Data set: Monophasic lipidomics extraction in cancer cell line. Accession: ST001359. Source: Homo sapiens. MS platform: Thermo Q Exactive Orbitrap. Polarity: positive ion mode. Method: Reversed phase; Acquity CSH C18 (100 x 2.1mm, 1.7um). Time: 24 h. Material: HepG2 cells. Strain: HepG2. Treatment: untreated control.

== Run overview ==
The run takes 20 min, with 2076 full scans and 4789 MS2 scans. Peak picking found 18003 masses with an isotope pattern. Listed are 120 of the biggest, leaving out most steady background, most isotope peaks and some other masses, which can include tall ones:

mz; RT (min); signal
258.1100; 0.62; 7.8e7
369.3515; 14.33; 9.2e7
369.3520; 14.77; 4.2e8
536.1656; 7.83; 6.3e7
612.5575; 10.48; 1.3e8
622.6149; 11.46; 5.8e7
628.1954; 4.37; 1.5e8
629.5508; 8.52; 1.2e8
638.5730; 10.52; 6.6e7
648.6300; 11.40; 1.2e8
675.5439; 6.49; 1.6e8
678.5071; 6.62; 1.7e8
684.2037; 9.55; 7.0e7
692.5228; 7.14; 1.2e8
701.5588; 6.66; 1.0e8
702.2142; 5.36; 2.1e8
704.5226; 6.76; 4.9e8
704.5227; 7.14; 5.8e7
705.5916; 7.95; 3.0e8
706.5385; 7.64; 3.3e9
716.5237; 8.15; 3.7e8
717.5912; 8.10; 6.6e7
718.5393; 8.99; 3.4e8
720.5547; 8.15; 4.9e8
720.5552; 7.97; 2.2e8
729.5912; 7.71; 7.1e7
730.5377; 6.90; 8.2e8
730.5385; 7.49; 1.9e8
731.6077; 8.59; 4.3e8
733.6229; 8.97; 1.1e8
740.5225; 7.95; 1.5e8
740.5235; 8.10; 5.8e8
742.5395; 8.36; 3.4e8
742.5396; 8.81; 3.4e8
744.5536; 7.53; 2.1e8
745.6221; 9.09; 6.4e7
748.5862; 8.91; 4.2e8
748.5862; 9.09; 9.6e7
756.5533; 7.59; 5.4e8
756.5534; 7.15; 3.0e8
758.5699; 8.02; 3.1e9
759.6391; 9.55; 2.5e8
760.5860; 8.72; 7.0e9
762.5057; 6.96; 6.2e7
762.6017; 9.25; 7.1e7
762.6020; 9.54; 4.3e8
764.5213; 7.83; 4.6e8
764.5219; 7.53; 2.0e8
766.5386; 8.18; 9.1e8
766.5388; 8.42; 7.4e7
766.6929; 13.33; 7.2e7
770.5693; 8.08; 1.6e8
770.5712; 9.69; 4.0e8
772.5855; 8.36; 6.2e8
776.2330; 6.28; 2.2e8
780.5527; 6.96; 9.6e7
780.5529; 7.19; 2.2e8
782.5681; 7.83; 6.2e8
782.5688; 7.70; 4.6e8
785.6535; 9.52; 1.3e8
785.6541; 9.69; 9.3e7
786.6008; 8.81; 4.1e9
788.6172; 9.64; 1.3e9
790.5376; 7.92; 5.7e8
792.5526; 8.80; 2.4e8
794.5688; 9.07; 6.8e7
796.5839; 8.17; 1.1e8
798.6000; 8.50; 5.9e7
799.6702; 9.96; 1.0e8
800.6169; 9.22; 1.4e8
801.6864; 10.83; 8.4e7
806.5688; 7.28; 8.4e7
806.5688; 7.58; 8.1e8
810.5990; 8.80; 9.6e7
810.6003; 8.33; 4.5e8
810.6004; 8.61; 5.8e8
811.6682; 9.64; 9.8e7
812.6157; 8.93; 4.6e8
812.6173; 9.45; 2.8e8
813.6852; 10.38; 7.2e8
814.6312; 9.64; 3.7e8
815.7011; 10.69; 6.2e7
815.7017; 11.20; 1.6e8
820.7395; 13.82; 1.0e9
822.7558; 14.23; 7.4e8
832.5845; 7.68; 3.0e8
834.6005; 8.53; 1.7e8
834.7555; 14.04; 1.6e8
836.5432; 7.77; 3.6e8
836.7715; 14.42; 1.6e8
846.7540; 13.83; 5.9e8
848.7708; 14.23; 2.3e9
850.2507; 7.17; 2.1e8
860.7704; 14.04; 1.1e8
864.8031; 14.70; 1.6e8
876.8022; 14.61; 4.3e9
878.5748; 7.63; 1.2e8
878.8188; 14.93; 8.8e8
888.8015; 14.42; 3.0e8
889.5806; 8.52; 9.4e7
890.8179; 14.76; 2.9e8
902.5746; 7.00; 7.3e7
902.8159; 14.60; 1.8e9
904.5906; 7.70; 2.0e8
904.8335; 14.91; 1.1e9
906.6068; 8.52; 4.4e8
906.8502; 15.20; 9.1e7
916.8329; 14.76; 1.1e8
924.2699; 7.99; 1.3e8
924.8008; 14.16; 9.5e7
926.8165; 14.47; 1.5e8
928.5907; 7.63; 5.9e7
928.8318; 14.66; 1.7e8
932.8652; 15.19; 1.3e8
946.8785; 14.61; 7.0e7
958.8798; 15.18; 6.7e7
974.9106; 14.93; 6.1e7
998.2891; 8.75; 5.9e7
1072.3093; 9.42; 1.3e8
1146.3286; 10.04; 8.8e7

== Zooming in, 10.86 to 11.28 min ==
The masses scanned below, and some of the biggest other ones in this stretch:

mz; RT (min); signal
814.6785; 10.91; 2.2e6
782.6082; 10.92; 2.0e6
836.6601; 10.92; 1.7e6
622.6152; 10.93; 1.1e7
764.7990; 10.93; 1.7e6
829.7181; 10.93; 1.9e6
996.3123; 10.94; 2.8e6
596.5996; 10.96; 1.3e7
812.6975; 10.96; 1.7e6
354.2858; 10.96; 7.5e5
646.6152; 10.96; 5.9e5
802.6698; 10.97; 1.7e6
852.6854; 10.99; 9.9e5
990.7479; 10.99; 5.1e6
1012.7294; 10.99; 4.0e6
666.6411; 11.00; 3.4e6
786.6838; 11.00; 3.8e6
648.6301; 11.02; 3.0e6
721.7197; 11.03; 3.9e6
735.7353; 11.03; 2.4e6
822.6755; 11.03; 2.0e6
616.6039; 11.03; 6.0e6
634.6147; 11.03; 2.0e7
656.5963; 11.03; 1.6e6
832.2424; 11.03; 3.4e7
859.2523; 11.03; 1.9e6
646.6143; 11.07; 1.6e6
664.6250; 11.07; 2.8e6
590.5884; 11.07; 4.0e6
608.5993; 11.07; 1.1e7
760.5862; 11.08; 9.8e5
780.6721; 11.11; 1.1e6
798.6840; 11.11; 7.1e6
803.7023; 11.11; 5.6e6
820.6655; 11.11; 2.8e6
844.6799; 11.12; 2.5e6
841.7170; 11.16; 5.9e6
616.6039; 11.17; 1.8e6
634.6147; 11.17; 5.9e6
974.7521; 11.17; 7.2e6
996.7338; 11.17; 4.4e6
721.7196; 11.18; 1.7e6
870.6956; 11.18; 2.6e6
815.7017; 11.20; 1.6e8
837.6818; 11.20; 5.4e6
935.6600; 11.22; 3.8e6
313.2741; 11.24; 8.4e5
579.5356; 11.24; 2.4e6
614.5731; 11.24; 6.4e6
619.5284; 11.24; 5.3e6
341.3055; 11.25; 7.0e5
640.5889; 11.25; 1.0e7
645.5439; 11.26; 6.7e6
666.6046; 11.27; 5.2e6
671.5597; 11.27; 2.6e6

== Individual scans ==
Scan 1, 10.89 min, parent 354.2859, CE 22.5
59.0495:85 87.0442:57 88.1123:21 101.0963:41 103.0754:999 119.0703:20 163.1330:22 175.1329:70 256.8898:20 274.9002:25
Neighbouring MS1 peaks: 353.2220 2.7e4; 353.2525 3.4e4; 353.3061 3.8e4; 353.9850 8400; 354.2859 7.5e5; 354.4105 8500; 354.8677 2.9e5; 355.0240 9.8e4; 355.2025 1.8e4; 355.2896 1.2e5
Likely formula C17H36O6 ([M+NH4]+, ion C17H40NO6+). Class: Organooxygen compounds.
Candidates for C17H36O6 [M+NH4]+, with the chance of each:
CCCCOCCOCCOCOCCOCCOCCCC (0.24)
not listed (0.76)
Peak formulas, by exact mass:
175.1329 C9H19O3+
103.0754 C5H11O2+
101.0963 C6H13O+
87.0442 C4H7O2+
59.0495 C3H7O+

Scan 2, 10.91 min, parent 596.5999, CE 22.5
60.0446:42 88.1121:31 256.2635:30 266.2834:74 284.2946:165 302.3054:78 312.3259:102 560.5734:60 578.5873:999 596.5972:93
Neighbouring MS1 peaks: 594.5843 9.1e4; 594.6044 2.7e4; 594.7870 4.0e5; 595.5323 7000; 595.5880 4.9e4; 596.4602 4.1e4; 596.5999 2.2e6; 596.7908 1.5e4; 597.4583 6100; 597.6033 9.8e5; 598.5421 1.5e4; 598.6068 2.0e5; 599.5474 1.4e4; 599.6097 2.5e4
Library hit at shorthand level: Cer 38:0;O2 | C38H77NO3 | [M+H]+. Compound class: ceramide.
Peak formulas, by exact mass:
596.5972 precursor
578.5873 C38H76NO2+ (loss of H2O)
560.5734 C38H74NO+ (loss of 2 H2O)
312.3259 C20H42NO+
302.3054 C18H40NO2+
284.2946 C18H38NO+
266.2834 C18H36N+
256.2635 C16H34NO+

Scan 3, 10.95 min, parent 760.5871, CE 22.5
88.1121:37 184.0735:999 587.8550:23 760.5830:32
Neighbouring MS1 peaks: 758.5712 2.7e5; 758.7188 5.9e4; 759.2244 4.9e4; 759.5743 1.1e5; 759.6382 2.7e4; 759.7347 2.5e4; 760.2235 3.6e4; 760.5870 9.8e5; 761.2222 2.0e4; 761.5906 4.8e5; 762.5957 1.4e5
PC 34:1, C42H82NO8P, [M+H]+; phosphatidylcholine by its class-specific fragments.
Peak formulas, by exact mass:
760.5830 precursor
184.0735 C5H15NO4P+

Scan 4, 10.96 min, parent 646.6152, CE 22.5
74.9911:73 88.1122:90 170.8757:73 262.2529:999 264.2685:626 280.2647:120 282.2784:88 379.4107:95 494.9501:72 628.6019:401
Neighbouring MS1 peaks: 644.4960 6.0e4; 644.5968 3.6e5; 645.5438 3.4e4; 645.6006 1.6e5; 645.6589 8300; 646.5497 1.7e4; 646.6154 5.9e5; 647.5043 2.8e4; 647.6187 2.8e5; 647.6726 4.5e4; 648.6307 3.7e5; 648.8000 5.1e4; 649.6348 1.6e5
Cer 42:3;O2, C42H79NO3, [M+H]+; ceramide by its class-specific fragments.
Peak formulas, by exact mass:
628.6019 C42H78NO2+ (loss of H2O)
282.2784 C18H36NO+
280.2647 C18H34NO+
264.2685 C18H34N+
262.2529 C18H32N+
88.1122 C5H14N+

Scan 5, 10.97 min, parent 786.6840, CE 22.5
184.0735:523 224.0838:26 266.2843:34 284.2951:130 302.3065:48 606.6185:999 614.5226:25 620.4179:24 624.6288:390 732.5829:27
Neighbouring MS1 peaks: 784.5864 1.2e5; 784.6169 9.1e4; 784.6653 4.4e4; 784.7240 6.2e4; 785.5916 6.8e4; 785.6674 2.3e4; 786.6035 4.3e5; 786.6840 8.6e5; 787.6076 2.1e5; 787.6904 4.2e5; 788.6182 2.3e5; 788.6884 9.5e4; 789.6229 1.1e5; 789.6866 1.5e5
Lipid HexCer 40:0;O2 (C46H91NO8, [M+H]+), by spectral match. Belongs to hexosylceramide.
Peak formulas, by exact mass:
624.6288 C40H82NO3+ (loss of C6H10O5)
606.6185 C40H80NO2+ (loss of C6H12O6)
302.3065 C18H40NO2+
284.2951 C18H38NO+
266.2843 C18H36N+

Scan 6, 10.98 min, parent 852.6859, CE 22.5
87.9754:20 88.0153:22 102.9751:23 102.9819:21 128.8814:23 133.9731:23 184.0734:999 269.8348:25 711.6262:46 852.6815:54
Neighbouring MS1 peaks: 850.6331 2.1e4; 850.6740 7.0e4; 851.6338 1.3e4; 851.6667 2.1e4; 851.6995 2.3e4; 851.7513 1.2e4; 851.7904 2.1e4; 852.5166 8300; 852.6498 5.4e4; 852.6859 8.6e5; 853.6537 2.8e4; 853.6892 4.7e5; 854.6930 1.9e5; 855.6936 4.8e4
ether phosphatidylcholine; PC O-42:4; C50H94NO7P; [M+H]+.
Peak formulas, by exact mass:
852.6815 precursor
711.6262 C47H83O4+
184.0734 C5H15NO4P+

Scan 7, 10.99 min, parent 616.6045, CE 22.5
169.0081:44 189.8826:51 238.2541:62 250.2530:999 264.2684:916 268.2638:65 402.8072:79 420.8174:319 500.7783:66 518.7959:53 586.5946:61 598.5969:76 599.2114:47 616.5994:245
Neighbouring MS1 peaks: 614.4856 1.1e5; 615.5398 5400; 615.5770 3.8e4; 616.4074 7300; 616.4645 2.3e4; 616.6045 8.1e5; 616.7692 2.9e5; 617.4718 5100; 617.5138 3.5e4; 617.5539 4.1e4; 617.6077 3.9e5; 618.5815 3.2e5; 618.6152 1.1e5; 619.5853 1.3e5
Composition C41H78NO2+; not identified further. Class: Sphingolipids.
Peak formulas, by exact mass:
616.5994 precursor
586.5946 C40H76NO+ (loss of CH2O)
268.2638 C17H34NO+
264.2684 C18H34N+
250.2530 C17H32N+
238.2541 C16H32N+

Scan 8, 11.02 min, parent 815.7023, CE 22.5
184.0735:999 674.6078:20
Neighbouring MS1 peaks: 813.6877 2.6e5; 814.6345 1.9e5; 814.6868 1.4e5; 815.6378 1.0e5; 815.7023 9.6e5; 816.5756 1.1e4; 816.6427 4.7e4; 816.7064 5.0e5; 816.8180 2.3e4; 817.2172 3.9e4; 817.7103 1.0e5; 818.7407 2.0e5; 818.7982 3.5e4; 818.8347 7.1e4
Level 3: SM 42:1;O2 | C47H95N2O6P | [M+H]+.
Peak formulas, by exact mass:
184.0735 C5H15NO4P+

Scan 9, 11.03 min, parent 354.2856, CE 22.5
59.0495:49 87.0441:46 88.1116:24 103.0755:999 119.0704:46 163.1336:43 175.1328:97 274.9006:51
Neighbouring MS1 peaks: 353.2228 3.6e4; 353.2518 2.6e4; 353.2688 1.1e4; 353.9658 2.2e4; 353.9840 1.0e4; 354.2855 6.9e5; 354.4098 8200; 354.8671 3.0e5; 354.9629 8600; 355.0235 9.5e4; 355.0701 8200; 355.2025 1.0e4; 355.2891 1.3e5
Likely formula C17H36O6 ([M+NH4]+, ion C17H40NO6+). Class: Organooxygen compounds.
Candidates for C17H36O6 [M+NH4]+, with the chance of each:
CCCCOCCOCCOCOCCOCCOCCCC (0.24)
not listed (0.76)
Peak formulas, by exact mass:
175.1328 C9H19O3+
163.1336 C8H19O3+ (loss of C9H21NO3)
119.0704 C5H11O3+
103.0755 C5H11O2+
87.0441 C4H7O2+
59.0495 C3H7O+

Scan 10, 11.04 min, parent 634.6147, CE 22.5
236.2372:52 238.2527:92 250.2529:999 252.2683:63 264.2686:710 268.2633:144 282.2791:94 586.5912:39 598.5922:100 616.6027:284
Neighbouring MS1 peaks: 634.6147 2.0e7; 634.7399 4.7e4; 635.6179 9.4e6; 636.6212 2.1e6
Cer 41:2;O2, C41H79NO3, [M+H]+; ceramide by its class-specific fragments.
Peak formulas, by exact mass:
616.6027 C41H78NO2+ (loss of H2O)
598.5922 C41H76NO+ (loss of 2 H2O)
282.2791 C18H36NO+
268.2633 C17H34NO+
264.2686 C18H34N+
252.2683 C17H34N+
250.2529 C17H32N+
238.2527 C16H32N+
236.2372 C16H30N+

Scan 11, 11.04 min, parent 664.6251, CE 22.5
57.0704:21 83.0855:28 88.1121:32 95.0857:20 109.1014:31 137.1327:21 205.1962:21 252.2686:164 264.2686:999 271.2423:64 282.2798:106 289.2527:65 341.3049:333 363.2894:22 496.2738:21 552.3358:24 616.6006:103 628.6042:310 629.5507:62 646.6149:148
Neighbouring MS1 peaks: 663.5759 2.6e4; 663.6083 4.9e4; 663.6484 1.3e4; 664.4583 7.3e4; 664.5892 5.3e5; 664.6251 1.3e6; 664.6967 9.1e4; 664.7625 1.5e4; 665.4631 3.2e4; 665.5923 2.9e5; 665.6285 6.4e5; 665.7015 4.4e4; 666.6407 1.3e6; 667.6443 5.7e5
Likely formula C42H81NO4 ([M+H]+, ion C42H82NO4+).
Peak formulas, by exact mass:
646.6149 C42H80NO3+ (loss of H2O)
628.6042 C42H78NO2+ (loss of 2 H2O)
616.6006 C41H78NO2+ (loss of CH4O2)
341.3049 C21H41O3+
289.2527 C20H33O+
282.2798 C18H36NO+
271.2423 C20H31+
264.2686 C18H34N+
252.2686 C17H34N+

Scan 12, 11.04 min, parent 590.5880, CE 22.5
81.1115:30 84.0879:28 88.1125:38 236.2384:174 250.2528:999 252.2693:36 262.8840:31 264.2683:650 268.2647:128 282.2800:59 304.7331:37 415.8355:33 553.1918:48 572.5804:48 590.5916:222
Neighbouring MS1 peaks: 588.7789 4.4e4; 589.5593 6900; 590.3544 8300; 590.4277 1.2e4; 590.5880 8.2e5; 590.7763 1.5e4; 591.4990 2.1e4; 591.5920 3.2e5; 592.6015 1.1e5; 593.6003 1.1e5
Composition C39H76NO2+; not identified further. Class: Sphingolipids.
Peak formulas, by exact mass:
590.5916 precursor
282.2800 C18H36NO+
268.2647 C17H34NO+
264.2683 C18H34N+
250.2528 C17H32N+
236.2384 C16H30N+

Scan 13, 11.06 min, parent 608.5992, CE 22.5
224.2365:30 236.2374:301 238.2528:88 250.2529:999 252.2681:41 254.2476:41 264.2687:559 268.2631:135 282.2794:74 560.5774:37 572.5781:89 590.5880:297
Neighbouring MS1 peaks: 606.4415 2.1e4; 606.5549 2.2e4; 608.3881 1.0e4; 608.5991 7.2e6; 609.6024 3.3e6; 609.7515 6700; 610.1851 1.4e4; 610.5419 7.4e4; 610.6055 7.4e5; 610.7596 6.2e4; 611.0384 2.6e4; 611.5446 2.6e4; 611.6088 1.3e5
Fragments are those of a ceramide. Mass fits Cer 39:1;O2, C39H77NO3, as [M+H]+.
Peak formulas, by exact mass:
590.5880 C39H76NO2+ (loss of H2O)
572.5781 C39H74NO+ (loss of 2 H2O)
282.2794 C18H36NO+
268.2631 C17H34NO+
264.2687 C18H34N+
254.2476 C16H32NO+
252.2681 C17H34N+
250.2529 C17H32N+
238.2528 C16H32N+
236.2374 C16H30N+

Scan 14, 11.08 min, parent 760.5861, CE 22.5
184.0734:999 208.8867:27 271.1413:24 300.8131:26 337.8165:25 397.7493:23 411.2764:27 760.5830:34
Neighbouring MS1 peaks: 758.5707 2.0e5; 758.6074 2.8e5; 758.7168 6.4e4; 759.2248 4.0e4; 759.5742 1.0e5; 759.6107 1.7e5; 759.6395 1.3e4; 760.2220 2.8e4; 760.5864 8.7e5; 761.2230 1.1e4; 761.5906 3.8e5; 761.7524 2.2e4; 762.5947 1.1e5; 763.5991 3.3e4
Fragments are those of a phosphatidylcholine. Mass fits PC 34:1, C42H82NO8P, as [M+H]+.
Peak formulas, by exact mass:
760.5830 precursor
184.0734 C5H15NO4P+

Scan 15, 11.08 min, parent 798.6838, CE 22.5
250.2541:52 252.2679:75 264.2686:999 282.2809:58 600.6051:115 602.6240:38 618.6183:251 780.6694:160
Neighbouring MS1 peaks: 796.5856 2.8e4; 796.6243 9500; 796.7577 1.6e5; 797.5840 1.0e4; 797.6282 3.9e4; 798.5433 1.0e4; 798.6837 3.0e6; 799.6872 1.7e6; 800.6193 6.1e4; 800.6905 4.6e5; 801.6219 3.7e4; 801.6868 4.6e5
Lipid: HexCer 18:1;O2/23:0 (C47H91NO8, [M+H]+).
Peak formulas, by exact mass:
780.6694 C47H90NO7+ (loss of H2O)
618.6183 C41H80NO2+ (loss of C6H12O6)
600.6051 C41H78NO+ (loss of C6H14O7)
282.2809 C18H36NO+
264.2686 C18H34N+
252.2679 C17H34N+
250.2541 C17H32N+

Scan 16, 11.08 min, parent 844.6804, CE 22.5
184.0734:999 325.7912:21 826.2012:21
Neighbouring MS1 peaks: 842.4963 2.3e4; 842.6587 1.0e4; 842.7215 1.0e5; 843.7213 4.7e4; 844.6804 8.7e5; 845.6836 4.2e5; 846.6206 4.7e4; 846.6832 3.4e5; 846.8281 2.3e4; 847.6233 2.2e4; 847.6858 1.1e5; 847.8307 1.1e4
[M+H]+ of PC 40:1, C48H94NO8P (rule-based lipid annotation).
Peak formulas, by exact mass:
184.0734 C5H15NO4P+

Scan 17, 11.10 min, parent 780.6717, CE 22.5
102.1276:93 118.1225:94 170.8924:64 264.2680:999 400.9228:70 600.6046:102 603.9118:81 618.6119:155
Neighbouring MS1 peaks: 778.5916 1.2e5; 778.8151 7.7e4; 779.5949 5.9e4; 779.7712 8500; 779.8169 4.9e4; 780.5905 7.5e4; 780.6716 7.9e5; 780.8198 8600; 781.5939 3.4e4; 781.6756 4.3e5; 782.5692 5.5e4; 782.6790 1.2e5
Elutes with scan 15, and the two masses fit one molecule, C47H91NO8, as [M+H]+ there and [M+H-H2O]+ here. The ion is then C47H90NO7+.
Peak formulas, by exact mass:
618.6119 C45H78+•
600.6046 C41H78NO+ (loss of C6H12O6)
264.2680 C18H34N+
118.1225 C6H16NO+
102.1276 C6H16N+

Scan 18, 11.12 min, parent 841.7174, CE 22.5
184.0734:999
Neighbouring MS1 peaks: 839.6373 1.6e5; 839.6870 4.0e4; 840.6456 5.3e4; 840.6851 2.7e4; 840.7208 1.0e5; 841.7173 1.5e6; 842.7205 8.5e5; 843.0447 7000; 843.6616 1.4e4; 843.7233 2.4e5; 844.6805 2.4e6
[M+H]+ of SM 44:2;O2, C49H97N2O6P.
Peak formulas, by exact mass:
184.0734 C5H15NO4P+

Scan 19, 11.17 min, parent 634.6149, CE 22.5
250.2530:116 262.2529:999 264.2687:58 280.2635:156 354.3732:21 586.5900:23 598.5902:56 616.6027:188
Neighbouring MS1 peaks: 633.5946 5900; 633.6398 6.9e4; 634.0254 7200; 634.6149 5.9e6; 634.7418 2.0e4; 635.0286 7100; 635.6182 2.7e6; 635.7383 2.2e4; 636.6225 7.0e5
Likely formula C41H79NO3 ([M+H]+, ion C41H80NO3+). Class: Fatty Acyls.
Peak formulas, by exact mass:
616.6027 C41H78NO2+ (loss of H2O)
598.5902 C41H76NO+ (loss of 2 H2O)
280.2635 C18H34NO+
264.2687 C18H34N+
262.2529 C18H32N+
250.2530 C17H32N+

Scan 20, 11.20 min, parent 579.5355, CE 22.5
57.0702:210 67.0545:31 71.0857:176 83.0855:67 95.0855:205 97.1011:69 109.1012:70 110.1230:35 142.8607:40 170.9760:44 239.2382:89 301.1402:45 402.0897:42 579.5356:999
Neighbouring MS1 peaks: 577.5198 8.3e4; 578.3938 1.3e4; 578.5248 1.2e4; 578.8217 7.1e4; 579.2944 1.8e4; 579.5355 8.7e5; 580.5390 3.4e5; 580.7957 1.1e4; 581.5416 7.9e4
Likely formula C37H72O5 ([M+H-H2O]+, ion C37H71O4+). Class: Glycerolipids.
Peak formulas, by exact mass:
579.5356 precursor
239.2382 C16H31O+
109.1012 C8H13+
97.1011 C7H13+
95.0855 C7H11+
83.0855 C6H11+
71.0857 C5H11+
67.0545 C5H7+
57.0702 C4H9+

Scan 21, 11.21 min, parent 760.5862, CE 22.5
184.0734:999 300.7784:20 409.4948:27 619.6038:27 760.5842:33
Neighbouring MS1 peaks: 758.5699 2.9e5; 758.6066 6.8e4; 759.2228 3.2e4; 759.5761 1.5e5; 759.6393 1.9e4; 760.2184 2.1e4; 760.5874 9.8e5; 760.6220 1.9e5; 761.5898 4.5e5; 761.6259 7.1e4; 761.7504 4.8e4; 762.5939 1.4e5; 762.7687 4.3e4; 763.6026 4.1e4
PC 34:1, C42H82NO8P, [M+H]+; phosphatidylcholine by its class-specific fragments.
Peak formulas, by exact mass:
760.5842 precursor
184.0734 C5H15NO4P+

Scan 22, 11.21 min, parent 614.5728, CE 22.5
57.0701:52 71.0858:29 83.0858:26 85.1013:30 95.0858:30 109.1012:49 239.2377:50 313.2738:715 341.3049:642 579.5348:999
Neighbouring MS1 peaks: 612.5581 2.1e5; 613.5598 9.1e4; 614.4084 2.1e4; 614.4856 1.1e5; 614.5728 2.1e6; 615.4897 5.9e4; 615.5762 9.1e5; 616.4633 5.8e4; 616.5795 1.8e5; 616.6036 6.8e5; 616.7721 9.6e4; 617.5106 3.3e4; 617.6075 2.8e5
Comes out with scan 20, and the two masses fit one molecule, C37H72O5, as [M+H-H2O]+ there and [M+NH4]+ here. Level 3: DG 16:0_18:0 | C37H72O5 | [M+NH4]+.
Peak formulas, by exact mass:
579.5348 C37H71O4+ (loss of H2O + NH3)
341.3049 C21H41O3+
313.2738 C19H37O3+
239.2377 C16H31O+
109.1012 C8H13+
57.0701 C4H9+

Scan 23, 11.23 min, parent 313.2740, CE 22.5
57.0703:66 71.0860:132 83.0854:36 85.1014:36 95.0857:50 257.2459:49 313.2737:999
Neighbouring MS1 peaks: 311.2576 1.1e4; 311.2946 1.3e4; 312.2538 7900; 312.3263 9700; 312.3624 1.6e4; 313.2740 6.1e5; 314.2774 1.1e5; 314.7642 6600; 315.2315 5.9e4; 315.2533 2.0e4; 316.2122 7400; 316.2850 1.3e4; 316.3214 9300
Appears at about the same time as scan 22, whose fragments include this mass, so it may be a piece broken off in the ion source. Without that clue: Composition C19H37O3+; not identified further. Class: Glycerolipids. Possibly formed in the source.
Peak formulas, by exact mass:
313.2737 precursor
95.0857 C7H11+
85.1014 C6H13+
83.0854 C6H11+
71.0860 C5H11+
57.0703 C4H9+

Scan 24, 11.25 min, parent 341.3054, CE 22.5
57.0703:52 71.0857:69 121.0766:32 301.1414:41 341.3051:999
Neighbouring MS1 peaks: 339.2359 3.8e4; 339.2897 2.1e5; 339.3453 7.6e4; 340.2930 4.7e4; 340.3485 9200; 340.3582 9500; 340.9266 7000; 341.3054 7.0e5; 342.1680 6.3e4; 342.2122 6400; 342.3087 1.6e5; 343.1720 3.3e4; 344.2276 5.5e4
Elutes with scan 22, whose fragments include this mass, so it may be a piece broken off in the ion source. From this scan alone: Composition C21H41O3+; not identified further. Possibly formed in the source.
Peak formulas, by exact mass:
341.3051 precursor
71.0857 C5H11+
57.0703 C4H9+

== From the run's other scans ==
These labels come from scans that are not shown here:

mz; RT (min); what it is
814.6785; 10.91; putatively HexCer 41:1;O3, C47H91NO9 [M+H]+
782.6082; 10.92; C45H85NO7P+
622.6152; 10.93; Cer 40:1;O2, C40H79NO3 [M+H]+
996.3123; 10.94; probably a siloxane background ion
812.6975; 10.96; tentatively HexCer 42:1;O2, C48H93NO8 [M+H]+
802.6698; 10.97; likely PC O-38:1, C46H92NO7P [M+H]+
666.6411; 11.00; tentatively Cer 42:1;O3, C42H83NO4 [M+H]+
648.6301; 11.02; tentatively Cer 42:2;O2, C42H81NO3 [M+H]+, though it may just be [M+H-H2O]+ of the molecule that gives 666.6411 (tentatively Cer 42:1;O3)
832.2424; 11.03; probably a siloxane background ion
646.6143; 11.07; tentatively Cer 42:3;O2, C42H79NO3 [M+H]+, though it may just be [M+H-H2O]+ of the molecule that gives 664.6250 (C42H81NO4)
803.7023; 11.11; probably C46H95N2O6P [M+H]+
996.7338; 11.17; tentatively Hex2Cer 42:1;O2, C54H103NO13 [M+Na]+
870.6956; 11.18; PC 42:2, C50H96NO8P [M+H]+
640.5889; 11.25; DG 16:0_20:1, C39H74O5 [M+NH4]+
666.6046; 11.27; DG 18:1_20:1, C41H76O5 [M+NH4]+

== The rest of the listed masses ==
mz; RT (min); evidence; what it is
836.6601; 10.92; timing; probably [M+Na]+ of the molecule that gives 814.6785 (putatively HexCer 41:1;O3)
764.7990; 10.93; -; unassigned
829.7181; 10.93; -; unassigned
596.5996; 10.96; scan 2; putatively Cer 38:0;O2, C38H77NO3 [M+H]+
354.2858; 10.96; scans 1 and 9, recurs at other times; probably C17H36O6 [M+NH4]+ (perhaps background, or a peak's tail)
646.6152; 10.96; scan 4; Cer 42:3;O2, C42H79NO3 [M+H]+
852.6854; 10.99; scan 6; PC O-42:4, C50H94NO7P [M+H]+
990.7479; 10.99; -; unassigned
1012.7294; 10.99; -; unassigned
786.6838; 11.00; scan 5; putatively HexCer 40:0;O2, C46H91NO8 [M+H]+
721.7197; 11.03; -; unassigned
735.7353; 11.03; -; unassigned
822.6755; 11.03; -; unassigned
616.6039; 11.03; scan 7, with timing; probably [M+H-H2O]+ of the molecule that gives 634.6147 (Cer 41:2;O2)
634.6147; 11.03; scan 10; Cer 41:2;O2, C41H79NO3 [M+H]+
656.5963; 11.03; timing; probably [M+Na]+ of the molecule that gives 634.6147 (Cer 41:2;O2)
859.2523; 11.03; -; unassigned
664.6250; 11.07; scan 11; probably C42H81NO4 [M+H]+
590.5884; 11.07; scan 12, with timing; probably [M+H-H2O]+ of the molecule that gives 608.5993 (Cer 39:1;O2)
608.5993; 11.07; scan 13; Cer 39:1;O2, C39H77NO3 [M+H]+
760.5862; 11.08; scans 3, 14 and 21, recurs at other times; PC 34:1, C42H82NO8P [M+H]+ (perhaps background, or a peak's tail)
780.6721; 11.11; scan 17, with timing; probably [M+H-H2O]+ of the molecule that gives 798.6840 (HexCer 18:1;O2/23:0)
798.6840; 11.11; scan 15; HexCer 18:1;O2/23:0, C47H91NO8 [M+H]+
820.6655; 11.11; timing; probably [M+Na]+ of the molecule that gives 798.6840 (HexCer 18:1;O2/23:0)
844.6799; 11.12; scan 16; PC 40:1, C48H94NO8P [M+H]+
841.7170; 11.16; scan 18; SM 44:2;O2, C49H97N2O6P [M+H]+
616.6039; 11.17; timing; probably [M+H-H2O]+ of the molecule that gives 634.6147 (C41H79NO3)
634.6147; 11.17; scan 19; probably C41H79NO3 [M+H]+
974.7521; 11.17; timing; probably [M+H]+ of the molecule that gives 996.7338 (tentatively Hex2Cer 42:1;O2)
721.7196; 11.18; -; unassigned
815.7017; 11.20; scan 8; SM 42:1;O2, C47H95N2O6P [M+H]+
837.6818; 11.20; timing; probably [M+Na]+ of the molecule that gives 815.7017 (SM 42:1;O2)
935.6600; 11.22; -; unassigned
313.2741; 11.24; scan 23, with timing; C19H37O3+, probably an in-source fragment of the molecule that gives 614.5731 (DG 16:0_18:0)
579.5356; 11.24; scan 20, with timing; probably [M+H-H2O]+ of the molecule that gives 614.5731 (DG 16:0_18:0)
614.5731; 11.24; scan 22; DG 16:0_18:0, C37H72O5 [M+NH4]+
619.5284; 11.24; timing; probably [M+Na]+ of the molecule that gives 614.5731 (DG 16:0_18:0)
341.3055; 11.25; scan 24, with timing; C21H41O3+, probably an in-source fragment of the molecule that gives 614.5731 (DG 16:0_18:0)
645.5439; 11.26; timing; probably [M+Na]+ of the molecule that gives 640.5889 (DG 16:0_20:1)
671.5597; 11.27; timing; probably [M+Na]+ of the molecule that gives 666.6046 (DG 18:1_20:1)

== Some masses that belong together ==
- At 10.91 min, 2 masses probably come from one molecule, putatively HexCer 41:1;O3 (C47H91NO9): 814.6785 [M+H]+ and 836.6601 [M+Na]+.
- At 11.03 min, 3 masses probably come from one molecule, Cer 41:2;O2 (C41H79NO3): 634.6147 [M+H]+, 656.5963 [M+Na]+ and 616.6039 [M+H-H2O]+.
- At 11.07 min, 2 masses probably come from one molecule, Cer 39:1;O2 (C39H77NO3): 608.5993 [M+H]+ and 590.5884 [M+H-H2O]+.
- At 11.11 min, 3 masses probably come from one molecule, HexCer 18:1;O2/23:0 (C47H91NO8): 798.6840 [M+H]+, 820.6655 [M+Na]+ and 780.6721 [M+H-H2O]+.
- At 11.17 min, 2 masses probably come from one molecule, tentatively Hex2Cer 42:1;O2 (C54H103NO13): 996.7338 [M+Na]+ and 974.7521 [M+H]+.
- At 11.17 min, 2 masses probably come from one molecule, C41H79NO3: 634.6147 [M+H]+ and 616.6039 [M+H-H2O]+.
- At 11.20 min, 2 masses probably come from one molecule, SM 42:1;O2 (C47H95N2O6P): 815.7017 [M+H]+ and 837.6818 [M+Na]+.
- At 11.24 min, 5 masses probably come from one molecule, DG 16:0_18:0 (C37H72O5): 614.5731 [M+NH4]+, 619.5284 [M+Na]+, 579.5356 [M+H-H2O]+, 313.2741 fragment and 341.3055 fragment.
- At 11.25 min, 2 masses probably come from one molecule, DG 16:0_20:1 (C39H74O5): 640.5889 [M+NH4]+ and 645.5439 [M+Na]+.
- At 11.27 min, 2 masses probably come from one molecule, DG 18:1_20:1 (C41H76O5): 666.6046 [M+NH4]+ and 671.5597 [M+Na]+.